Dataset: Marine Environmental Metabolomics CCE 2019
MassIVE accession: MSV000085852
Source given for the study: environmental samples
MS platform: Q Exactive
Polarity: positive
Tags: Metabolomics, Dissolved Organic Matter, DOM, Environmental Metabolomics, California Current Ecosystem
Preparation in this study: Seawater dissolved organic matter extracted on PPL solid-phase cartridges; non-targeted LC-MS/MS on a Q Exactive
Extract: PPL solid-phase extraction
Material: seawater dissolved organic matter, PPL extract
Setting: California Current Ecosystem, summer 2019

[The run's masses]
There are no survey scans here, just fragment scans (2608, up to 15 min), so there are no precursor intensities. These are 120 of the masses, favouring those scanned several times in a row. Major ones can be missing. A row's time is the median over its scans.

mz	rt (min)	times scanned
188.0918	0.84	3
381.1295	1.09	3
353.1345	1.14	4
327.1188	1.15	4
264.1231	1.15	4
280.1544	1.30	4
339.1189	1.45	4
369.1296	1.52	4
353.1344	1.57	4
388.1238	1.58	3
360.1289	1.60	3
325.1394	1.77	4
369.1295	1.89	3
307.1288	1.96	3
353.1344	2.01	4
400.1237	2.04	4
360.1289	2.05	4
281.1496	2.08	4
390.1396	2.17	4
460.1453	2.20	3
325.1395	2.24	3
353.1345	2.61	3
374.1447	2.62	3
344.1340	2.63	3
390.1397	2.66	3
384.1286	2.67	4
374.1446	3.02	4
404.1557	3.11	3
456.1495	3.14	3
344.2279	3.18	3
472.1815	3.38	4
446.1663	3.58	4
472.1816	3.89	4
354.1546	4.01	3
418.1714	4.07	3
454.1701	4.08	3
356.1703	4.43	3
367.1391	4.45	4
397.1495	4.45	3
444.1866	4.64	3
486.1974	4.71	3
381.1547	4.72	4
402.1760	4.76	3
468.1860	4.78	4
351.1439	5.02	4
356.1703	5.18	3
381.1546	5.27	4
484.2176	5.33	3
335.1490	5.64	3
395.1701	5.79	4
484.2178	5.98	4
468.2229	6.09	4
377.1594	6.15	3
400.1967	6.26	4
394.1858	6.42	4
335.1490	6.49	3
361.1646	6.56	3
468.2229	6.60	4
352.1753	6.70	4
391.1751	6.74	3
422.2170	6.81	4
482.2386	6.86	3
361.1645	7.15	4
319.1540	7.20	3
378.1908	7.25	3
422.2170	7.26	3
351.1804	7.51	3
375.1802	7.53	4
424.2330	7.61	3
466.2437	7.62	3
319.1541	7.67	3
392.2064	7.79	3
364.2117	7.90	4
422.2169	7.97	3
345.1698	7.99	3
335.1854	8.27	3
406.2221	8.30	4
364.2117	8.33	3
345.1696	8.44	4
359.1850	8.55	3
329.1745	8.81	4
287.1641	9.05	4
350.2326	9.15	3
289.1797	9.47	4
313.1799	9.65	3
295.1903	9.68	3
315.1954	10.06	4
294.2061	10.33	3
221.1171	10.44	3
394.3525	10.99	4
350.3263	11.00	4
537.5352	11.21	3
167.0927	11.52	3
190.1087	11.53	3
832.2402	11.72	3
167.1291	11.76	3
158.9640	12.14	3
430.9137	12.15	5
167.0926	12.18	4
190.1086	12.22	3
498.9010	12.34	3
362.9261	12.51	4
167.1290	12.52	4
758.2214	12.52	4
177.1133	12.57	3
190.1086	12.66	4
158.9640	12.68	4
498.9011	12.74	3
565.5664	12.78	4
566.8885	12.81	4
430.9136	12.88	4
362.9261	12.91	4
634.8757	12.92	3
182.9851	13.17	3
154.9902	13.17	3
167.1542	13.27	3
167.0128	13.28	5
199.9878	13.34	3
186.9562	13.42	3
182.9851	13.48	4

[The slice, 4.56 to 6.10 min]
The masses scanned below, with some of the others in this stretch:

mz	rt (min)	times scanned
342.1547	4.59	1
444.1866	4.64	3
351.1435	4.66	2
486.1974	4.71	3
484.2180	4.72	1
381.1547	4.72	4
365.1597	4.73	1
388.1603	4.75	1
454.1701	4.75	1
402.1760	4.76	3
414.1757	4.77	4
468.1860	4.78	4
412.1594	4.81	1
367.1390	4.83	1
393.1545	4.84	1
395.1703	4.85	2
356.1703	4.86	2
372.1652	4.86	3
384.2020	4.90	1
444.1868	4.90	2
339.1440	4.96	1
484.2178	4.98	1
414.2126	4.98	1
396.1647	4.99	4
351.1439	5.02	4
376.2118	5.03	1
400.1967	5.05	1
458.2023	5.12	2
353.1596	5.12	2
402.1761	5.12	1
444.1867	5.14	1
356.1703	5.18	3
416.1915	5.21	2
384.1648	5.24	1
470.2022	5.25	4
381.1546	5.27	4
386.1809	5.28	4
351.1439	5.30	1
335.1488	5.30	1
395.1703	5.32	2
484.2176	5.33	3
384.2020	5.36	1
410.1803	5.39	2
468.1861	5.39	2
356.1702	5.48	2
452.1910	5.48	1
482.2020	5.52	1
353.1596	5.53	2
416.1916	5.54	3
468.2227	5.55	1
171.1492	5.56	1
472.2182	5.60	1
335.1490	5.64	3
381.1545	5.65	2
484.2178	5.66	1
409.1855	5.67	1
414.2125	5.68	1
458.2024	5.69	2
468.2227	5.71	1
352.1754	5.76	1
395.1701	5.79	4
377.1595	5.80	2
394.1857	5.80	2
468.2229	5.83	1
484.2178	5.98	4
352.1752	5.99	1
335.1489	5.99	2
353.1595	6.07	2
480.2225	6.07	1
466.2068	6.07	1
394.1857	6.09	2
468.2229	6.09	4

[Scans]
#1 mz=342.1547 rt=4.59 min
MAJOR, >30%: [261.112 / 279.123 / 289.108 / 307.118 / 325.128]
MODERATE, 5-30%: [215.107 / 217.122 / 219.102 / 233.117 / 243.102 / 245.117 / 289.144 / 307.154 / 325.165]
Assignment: Ion C16H24NO7+, likely [M+NH4]+ of C16H20O7; structure open.
Peak formulas, by exact mass: 307.118: C16H19O6+ (loss of H2O + NH3) | 289.108: C16H17O5+ (loss of 2 H2O + NH3) | 279.123: C15H19O5+ (loss of CH5NO2) | 261.112: C15H17O4+ | 245.117: C15H17O3+ | 243.102: C15H15O3+ | 233.117: C14H17O3+ | 219.102: C13H15O3+ | 217.122: C14H17O2+ | 215.107: C14H15O2+

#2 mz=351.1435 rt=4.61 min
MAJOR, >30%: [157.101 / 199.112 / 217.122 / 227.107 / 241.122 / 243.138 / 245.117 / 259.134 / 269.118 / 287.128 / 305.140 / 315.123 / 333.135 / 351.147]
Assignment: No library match. No confident formula. Mass differences fit 2 H2O to 315.123, CH2O2 to 305.140, CH2O2 + H2O to 287.128.

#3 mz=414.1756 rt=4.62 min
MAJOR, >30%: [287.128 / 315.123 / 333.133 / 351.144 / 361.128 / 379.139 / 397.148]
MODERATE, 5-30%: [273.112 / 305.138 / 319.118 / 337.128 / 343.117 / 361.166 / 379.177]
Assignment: Ion C19H28NO9+, likely [M+NH4]+ of C19H24O9; structure open.
Peak formulas, by exact mass: 337.128: C17H21O7+ (loss of C2H7NO2) | 333.133: C18H21O6+ | 319.118: C17H19O6+ | 315.123: C18H19O5+ | 305.138: C17H21O5+ | 287.128: C17H19O4+ | 273.112: C16H17O4+

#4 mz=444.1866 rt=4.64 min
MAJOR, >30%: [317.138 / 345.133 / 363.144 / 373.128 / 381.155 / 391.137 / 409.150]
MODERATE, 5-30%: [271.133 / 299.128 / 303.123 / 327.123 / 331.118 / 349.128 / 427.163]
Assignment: Ion C20H30NO10+, likely [M+NH4]+ of C20H26O10; structure open.
Peak formulas, by exact mass: 409.150: C20H25O9+ (loss of H2O + NH3) | 381.155: C19H25O8+ (loss of CH5NO2) | 363.144: C19H23O7+ | 349.128: C18H21O7+ | 345.133: C19H21O6+ | 331.118: C18H19O6+ | 327.123: C19H19O5+ | 317.138: C18H21O5+ | 303.123: C17H19O5+ | 299.128: C18H19O4+ | 271.133: C17H19O3+

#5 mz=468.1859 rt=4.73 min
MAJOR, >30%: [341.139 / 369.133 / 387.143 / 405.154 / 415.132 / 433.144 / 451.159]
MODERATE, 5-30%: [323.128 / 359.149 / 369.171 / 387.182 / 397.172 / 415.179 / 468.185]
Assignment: Ion formula C22H30NO10+; adduct and structure open. A better scan would help confirm this.

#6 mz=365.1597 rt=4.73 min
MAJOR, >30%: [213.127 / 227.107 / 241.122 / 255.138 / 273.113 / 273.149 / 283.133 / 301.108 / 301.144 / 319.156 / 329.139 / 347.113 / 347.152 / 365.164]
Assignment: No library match. No confident formula. Mass differences fit 2 H2O to 329.139, CH2O2 to 319.156, CH2O2 + H2O to 301.144.

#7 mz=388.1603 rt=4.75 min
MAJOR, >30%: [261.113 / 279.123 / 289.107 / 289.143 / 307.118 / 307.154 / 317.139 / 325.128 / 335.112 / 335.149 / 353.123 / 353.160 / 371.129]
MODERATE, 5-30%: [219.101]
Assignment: Ion C17H26NO9+, likely [M+NH4]+ of C17H22O9; structure open. Likely class: Prenol lipids.
Peak formulas, by exact mass: 325.128: C16H21O7+ (loss of CH5NO2) | 307.118: C16H19O6+ | 289.107: C16H17O5+ | 279.123: C15H19O5+ | 261.113: C15H17O4+ | 219.101: C13H15O3+

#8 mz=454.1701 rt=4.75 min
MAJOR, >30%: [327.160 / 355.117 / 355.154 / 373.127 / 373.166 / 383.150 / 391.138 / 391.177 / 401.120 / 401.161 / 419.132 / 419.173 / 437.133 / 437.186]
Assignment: Tentative composition C21H28NO10+. A better scan would help confirm this.

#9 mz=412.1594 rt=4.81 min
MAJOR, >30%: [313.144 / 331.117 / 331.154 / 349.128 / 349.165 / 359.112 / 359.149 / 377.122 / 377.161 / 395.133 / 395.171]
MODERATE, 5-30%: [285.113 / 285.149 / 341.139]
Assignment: Ion C19H26NO9+, likely [M+NH4]+ of C19H22O9; structure open.

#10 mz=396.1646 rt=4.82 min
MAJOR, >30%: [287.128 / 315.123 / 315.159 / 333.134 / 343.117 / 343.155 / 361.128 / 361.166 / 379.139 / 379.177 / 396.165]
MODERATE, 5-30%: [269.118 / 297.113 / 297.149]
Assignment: Ion C19H26NO8+, likely [M+NH4]+ of C19H22O8; structure open.
Peak formulas, by exact mass: 396.165: C19H26NO8+ precursor | 361.128: C19H21O7+ (loss of H2O + NH3) | 333.134: C18H21O6+ (loss of CH5NO2) | 315.123: C18H19O5+ | 297.113: C18H17O4+ | 287.128: C17H19O4+ | 269.118: C17H17O3+

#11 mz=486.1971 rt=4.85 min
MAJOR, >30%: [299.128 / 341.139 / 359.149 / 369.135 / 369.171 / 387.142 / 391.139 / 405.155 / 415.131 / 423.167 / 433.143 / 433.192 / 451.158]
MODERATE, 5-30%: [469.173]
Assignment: Ion C22H32NO11+, likely [M+NH4]+ of C22H28O11; structure open. A better scan would help confirm this.
Peak formulas, by exact mass: 469.173: C22H29O11+ (loss of NH3) | 423.167: C21H27O9+ (loss of CH5NO2) | 405.155: C21H25O8+ | 391.139: C20H23O8+ | 369.135: C21H21O6+ | 359.149: C20H23O6+ | 341.139: C20H21O5+

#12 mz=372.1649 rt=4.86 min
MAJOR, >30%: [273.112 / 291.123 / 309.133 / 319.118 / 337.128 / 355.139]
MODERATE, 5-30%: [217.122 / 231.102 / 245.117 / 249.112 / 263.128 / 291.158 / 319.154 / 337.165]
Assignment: Ion C17H26NO8+, likely [M+NH4]+ of C17H22O8; structure open.
Peak formulas, by exact mass: 319.118: C17H19O6+ (loss of 2 H2O + NH3) | 291.123: C16H19O5+ | 273.112: C16H17O4+ | 263.128: C15H19O4+ | 245.117: C15H17O3+ | 231.102: C14H15O3+ | 217.122: C14H17O2+

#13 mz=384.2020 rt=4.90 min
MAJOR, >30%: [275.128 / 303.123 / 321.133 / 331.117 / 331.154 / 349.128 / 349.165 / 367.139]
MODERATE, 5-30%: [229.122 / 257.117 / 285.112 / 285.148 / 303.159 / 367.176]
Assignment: Ion C19H30NO7+, likely [M+NH4]+ of C19H26O7; structure open.
Peak formulas, by exact mass: 367.176: C19H27O7+ (loss of NH3) | 349.165: C19H25O6+ (loss of H2O + NH3) | 331.154: C19H23O5+ (loss of 2 H2O + NH3) | 321.133: C17H21O6+ | 303.123: C17H19O5+ | 285.148: C18H21O3+ | 285.112: C17H17O4+ | 275.128: C16H19O4+ | 257.117: C16H17O3+

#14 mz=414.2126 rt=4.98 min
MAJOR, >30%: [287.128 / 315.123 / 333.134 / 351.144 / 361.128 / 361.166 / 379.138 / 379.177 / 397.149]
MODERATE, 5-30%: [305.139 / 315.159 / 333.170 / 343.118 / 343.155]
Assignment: Ion C20H32NO8+, likely [M+NH4]+ of C20H28O8; structure open.
Peak formulas, by exact mass: 379.177: C20H27O7+ (loss of H2O + NH3) | 361.166: C20H25O6+ (loss of 2 H2O + NH3) | 351.144: C18H23O7+ | 343.155: C20H23O5+ | 333.170: C19H25O5+ | 333.134: C18H21O6+ | 315.159: C19H23O4+ | 315.123: C18H19O5+ | 305.139: C17H21O5+ | 287.128: C17H19O4+

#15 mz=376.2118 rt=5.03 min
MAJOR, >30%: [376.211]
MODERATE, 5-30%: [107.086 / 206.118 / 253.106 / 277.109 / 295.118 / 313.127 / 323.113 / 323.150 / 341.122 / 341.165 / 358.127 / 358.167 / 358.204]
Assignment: Ion formula C21H30NO5+; adduct and structure open. A better scan would help confirm this.

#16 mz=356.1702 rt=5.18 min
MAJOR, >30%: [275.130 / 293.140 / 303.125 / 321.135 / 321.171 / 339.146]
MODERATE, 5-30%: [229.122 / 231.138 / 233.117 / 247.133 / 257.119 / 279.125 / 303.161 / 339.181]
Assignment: Ion C17H26NO7+, likely [M+NH4]+ of C17H22O7; structure open.

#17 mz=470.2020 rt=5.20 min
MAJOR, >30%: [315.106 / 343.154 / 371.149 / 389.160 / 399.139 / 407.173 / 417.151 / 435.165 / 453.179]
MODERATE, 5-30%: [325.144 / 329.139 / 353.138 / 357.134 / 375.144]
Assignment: Ion C22H32NO10+, likely [M+NH4]+ of C22H28O10; structure open.
Peak formulas, by exact mass: 389.160: C21H25O7+ | 375.144: C20H23O7+ | 357.134: C20H21O6+ | 353.138: C21H21O5+ | 343.154: C20H23O5+ | 329.139: C19H21O5+ | 325.144: C20H21O4+

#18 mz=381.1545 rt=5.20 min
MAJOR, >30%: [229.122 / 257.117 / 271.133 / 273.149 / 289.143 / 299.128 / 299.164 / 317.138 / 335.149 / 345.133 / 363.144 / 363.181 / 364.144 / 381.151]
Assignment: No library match. No confident formula. Mass differences fit H2O to 363.144, CH2O2 to 335.149, CH2O2 + H2O to 317.138.

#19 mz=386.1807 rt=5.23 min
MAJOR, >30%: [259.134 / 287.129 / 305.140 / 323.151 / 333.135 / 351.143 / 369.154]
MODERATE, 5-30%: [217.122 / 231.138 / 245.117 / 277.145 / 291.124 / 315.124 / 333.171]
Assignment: Ion C18H28NO8+, likely [M+NH4]+ of C18H24O8; structure open.
Peak formulas, by exact mass: 369.154: C18H25O8+ (loss of NH3) | 333.135: C18H21O6+ (loss of 2 H2O + NH3) | 323.151: C17H23O6+ (loss of CH5NO2) | 315.124: C18H19O5+ | 305.140: C17H21O5+ | 291.124: C16H19O5+ | 287.129: C17H19O4+ | 277.145: C16H21O4+ | 259.134: C16H19O3+ | 245.117: C15H17O3+ | 231.138: C15H19O2+ | 217.122: C14H17O2+

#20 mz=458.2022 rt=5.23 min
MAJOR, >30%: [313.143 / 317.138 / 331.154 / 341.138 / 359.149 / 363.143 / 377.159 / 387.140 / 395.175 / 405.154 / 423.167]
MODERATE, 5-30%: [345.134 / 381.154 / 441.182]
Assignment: Ion C21H32NO10+, likely [M+NH4]+ of C21H28O10; structure open.

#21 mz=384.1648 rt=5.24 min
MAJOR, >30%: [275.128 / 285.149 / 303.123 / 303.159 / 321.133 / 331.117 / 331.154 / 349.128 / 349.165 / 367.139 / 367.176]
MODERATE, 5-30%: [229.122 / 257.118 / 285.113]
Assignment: Ion C18H26NO8+, likely [M+NH4]+ of C18H22O8; structure open.
Peak formulas, by exact mass: 367.139: C18H23O8+ (loss of NH3) | 321.133: C17H21O6+ (loss of CH5NO2) | 303.123: C17H19O5+ | 285.113: C17H17O4+ | 275.128: C16H19O4+ | 257.118: C16H17O3+ | 229.122: C15H17O2+

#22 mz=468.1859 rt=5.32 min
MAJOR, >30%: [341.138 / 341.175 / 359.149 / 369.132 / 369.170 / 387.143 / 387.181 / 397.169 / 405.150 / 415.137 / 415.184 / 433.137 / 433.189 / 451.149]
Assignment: Tentative composition C22H30NO10+.

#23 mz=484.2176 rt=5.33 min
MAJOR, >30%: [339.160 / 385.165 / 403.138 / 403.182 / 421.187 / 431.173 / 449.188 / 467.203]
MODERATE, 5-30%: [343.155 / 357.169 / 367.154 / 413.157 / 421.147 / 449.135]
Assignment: Ion C23H34NO10+, likely [M+NH4]+ of C23H30O10; structure open.

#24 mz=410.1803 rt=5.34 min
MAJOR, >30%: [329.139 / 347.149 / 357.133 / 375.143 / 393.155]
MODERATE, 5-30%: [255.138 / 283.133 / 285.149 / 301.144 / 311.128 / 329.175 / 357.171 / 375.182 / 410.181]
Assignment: Ion C20H28NO8+, likely [M+NH4]+ of C20H24O8; structure open.
Peak formulas, by exact mass: 410.181: C20H28NO8+ precursor | 393.155: C20H25O8+ (loss of NH3) | 347.149: C19H23O6+ (loss of CH5NO2) | 329.139: C19H21O5+ | 311.128: C19H19O4+ | 301.144: C18H21O4+ | 285.149: C18H21O3+ | 283.133: C18H19O3+

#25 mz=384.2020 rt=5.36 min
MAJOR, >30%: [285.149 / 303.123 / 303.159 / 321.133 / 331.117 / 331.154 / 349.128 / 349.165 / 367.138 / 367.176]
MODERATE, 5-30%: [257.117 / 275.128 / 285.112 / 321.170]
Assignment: Ion C19H30NO7+, likely [M+NH4]+ of C19H26O7; structure open.
Peak formulas, by exact mass: 367.176: C19H27O7+ (loss of NH3) | 349.165: C19H25O6+ (loss of H2O + NH3) | 331.154: C19H23O5+ (loss of 2 H2O + NH3) | 321.170: C18H25O5+ (loss of CH5NO2) | 303.159: C18H23O4+ | 303.123: C17H19O5+ | 285.149: C18H21O3+ | 285.112: C17H17O4+ | 275.128: C16H19O4+ | 257.117: C16H17O3+

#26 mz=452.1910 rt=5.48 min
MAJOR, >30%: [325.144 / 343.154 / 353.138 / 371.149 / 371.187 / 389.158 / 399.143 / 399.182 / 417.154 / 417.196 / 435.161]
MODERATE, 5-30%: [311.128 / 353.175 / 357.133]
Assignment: Ion C22H30NO9+, likely [M+NH4]+ of C22H26O9; structure open.

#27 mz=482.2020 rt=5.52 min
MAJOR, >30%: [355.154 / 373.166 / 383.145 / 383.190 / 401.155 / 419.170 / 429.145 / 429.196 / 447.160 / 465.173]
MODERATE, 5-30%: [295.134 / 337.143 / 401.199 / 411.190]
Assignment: Ion formula C23H32NO10+; adduct and structure open.
Peak formulas, by exact mass: 419.170: C22H27O8+ (loss of CH5NO2) | 411.190: C20H29NO8+• | 373.166: C21H25O6+ | 355.154: C21H23O5+ | 337.143: C21H21O4+

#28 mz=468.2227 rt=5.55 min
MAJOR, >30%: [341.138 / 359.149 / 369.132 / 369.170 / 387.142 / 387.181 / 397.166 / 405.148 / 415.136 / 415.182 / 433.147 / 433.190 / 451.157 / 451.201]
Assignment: Ion C23H34NO9+, likely [M+NH4]+ of C23H30O9; structure open.

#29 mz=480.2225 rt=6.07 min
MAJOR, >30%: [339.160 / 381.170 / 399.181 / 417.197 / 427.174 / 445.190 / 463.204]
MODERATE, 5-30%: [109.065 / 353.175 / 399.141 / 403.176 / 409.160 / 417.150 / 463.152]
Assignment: Ion C24H34NO9+, likely [M+NH4]+ of C24H30O9; structure open.
Peak formulas, by exact mass: 403.176: C22H27O7+ (loss of C2H7NO2) | 399.181: C23H27O6+ | 381.170: C23H25O5+ | 353.175: C22H25O4+ | 339.160: C21H23O4+ | 109.065: C7H9O+

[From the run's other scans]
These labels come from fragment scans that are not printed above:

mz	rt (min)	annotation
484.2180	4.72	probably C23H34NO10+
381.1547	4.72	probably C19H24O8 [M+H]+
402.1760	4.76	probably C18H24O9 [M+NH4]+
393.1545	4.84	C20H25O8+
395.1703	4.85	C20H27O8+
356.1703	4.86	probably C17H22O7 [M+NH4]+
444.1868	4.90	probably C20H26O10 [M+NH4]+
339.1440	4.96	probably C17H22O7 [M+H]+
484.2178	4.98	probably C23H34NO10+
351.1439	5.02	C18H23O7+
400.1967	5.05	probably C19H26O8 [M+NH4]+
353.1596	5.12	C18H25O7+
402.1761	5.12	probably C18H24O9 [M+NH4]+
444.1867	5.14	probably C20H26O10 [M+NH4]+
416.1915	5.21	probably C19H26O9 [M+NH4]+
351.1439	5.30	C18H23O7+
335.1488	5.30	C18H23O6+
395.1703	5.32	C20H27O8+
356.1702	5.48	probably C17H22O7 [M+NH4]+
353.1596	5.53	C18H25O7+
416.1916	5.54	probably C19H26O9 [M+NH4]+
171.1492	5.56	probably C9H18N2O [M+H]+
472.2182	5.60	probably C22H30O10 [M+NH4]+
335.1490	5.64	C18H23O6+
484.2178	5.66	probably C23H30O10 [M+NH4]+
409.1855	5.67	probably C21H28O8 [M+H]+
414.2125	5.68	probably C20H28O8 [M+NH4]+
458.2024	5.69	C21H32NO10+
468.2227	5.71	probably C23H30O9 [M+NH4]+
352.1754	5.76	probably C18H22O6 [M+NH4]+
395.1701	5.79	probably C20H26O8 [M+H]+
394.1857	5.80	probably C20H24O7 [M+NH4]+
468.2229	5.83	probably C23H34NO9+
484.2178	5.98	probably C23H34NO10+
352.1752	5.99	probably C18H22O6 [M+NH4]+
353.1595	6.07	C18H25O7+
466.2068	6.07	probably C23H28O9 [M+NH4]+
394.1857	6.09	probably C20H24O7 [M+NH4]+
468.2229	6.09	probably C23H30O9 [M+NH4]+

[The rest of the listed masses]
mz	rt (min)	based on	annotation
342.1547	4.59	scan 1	probably C16H20O7 [M+NH4]+
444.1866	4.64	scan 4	probably C20H26O10 [M+NH4]+
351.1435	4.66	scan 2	unknown
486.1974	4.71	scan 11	probably C22H28O11 [M+NH4]+
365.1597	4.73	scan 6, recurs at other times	unknown (perhaps background, or a peak's tail)
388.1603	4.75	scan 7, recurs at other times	probably C17H22O9 [M+NH4]+ (perhaps background, or a peak's tail)
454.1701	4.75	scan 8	tentatively C21H28NO10+
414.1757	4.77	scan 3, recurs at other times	probably C19H24O9 [M+NH4]+ (perhaps background, or a peak's tail)
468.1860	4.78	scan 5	probably C22H30NO10+
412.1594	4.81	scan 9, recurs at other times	probably C19H22O9 [M+NH4]+ (perhaps background, or a peak's tail)
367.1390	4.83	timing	probably [M+H-H2O]+ of the molecule that gives 402.1760 (C18H24O9)
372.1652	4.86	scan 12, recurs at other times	probably C17H22O8 [M+NH4]+ (perhaps background, or a peak's tail)
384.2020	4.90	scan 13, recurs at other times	probably C19H26O7 [M+NH4]+ (perhaps background, or a peak's tail)
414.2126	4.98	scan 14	probably C20H28O8 [M+NH4]+
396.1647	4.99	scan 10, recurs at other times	probably C19H22O8 [M+NH4]+ (perhaps background, or a peak's tail)
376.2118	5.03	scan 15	probably C21H30NO5+
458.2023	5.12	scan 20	probably C21H28O10 [M+NH4]+
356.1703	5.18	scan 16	probably C17H22O7 [M+NH4]+
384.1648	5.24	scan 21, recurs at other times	probably C18H22O8 [M+NH4]+ (perhaps background, or a peak's tail)
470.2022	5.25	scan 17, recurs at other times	probably C22H28O10 [M+NH4]+ (perhaps background, or a peak's tail)
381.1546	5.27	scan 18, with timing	probably [M+H-H2O]+ of the molecule that gives 416.1915 (C19H26O9)
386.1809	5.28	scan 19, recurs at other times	probably C18H24O8 [M+NH4]+ (perhaps background, or a peak's tail)
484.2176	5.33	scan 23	probably C23H30O10 [M+NH4]+
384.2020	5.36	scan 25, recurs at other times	probably C19H26O7 [M+NH4]+ (perhaps background, or a peak's tail)
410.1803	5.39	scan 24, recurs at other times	probably C20H24O8 [M+NH4]+ (perhaps background, or a peak's tail)
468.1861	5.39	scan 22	tentatively C22H30NO10+
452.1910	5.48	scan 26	probably C22H26O9 [M+NH4]+
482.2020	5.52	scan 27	C23H32NO10+
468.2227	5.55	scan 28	probably C23H30O9 [M+NH4]+
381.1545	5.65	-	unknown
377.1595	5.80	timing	probably [M+H]+ of the molecule that gives 394.1857 (C20H24O7)
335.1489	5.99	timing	probably [M+H]+ of the molecule that gives 352.1752 (C18H22O6)
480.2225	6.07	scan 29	probably C24H30O9 [M+NH4]+

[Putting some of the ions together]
- At 4.76 min, 2 masses probably come from one molecule, C18H24O9: 402.1760 [M+NH4]+ and 367.1390 [M+H-H2O]+.
- At 5.21 min, 2 masses probably come from one molecule, C19H26O9: 416.1915 [M+NH4]+ and 381.1546 [M+H-H2O]+.
- At 5.80 min, 2 masses probably come from one molecule, C20H24O7: 394.1857 [M+NH4]+ and 377.1595 [M+H]+.
- At 5.99 min, 2 masses probably come from one molecule, C18H22O6: 352.1752 [M+NH4]+ and 335.1489 [M+H]+.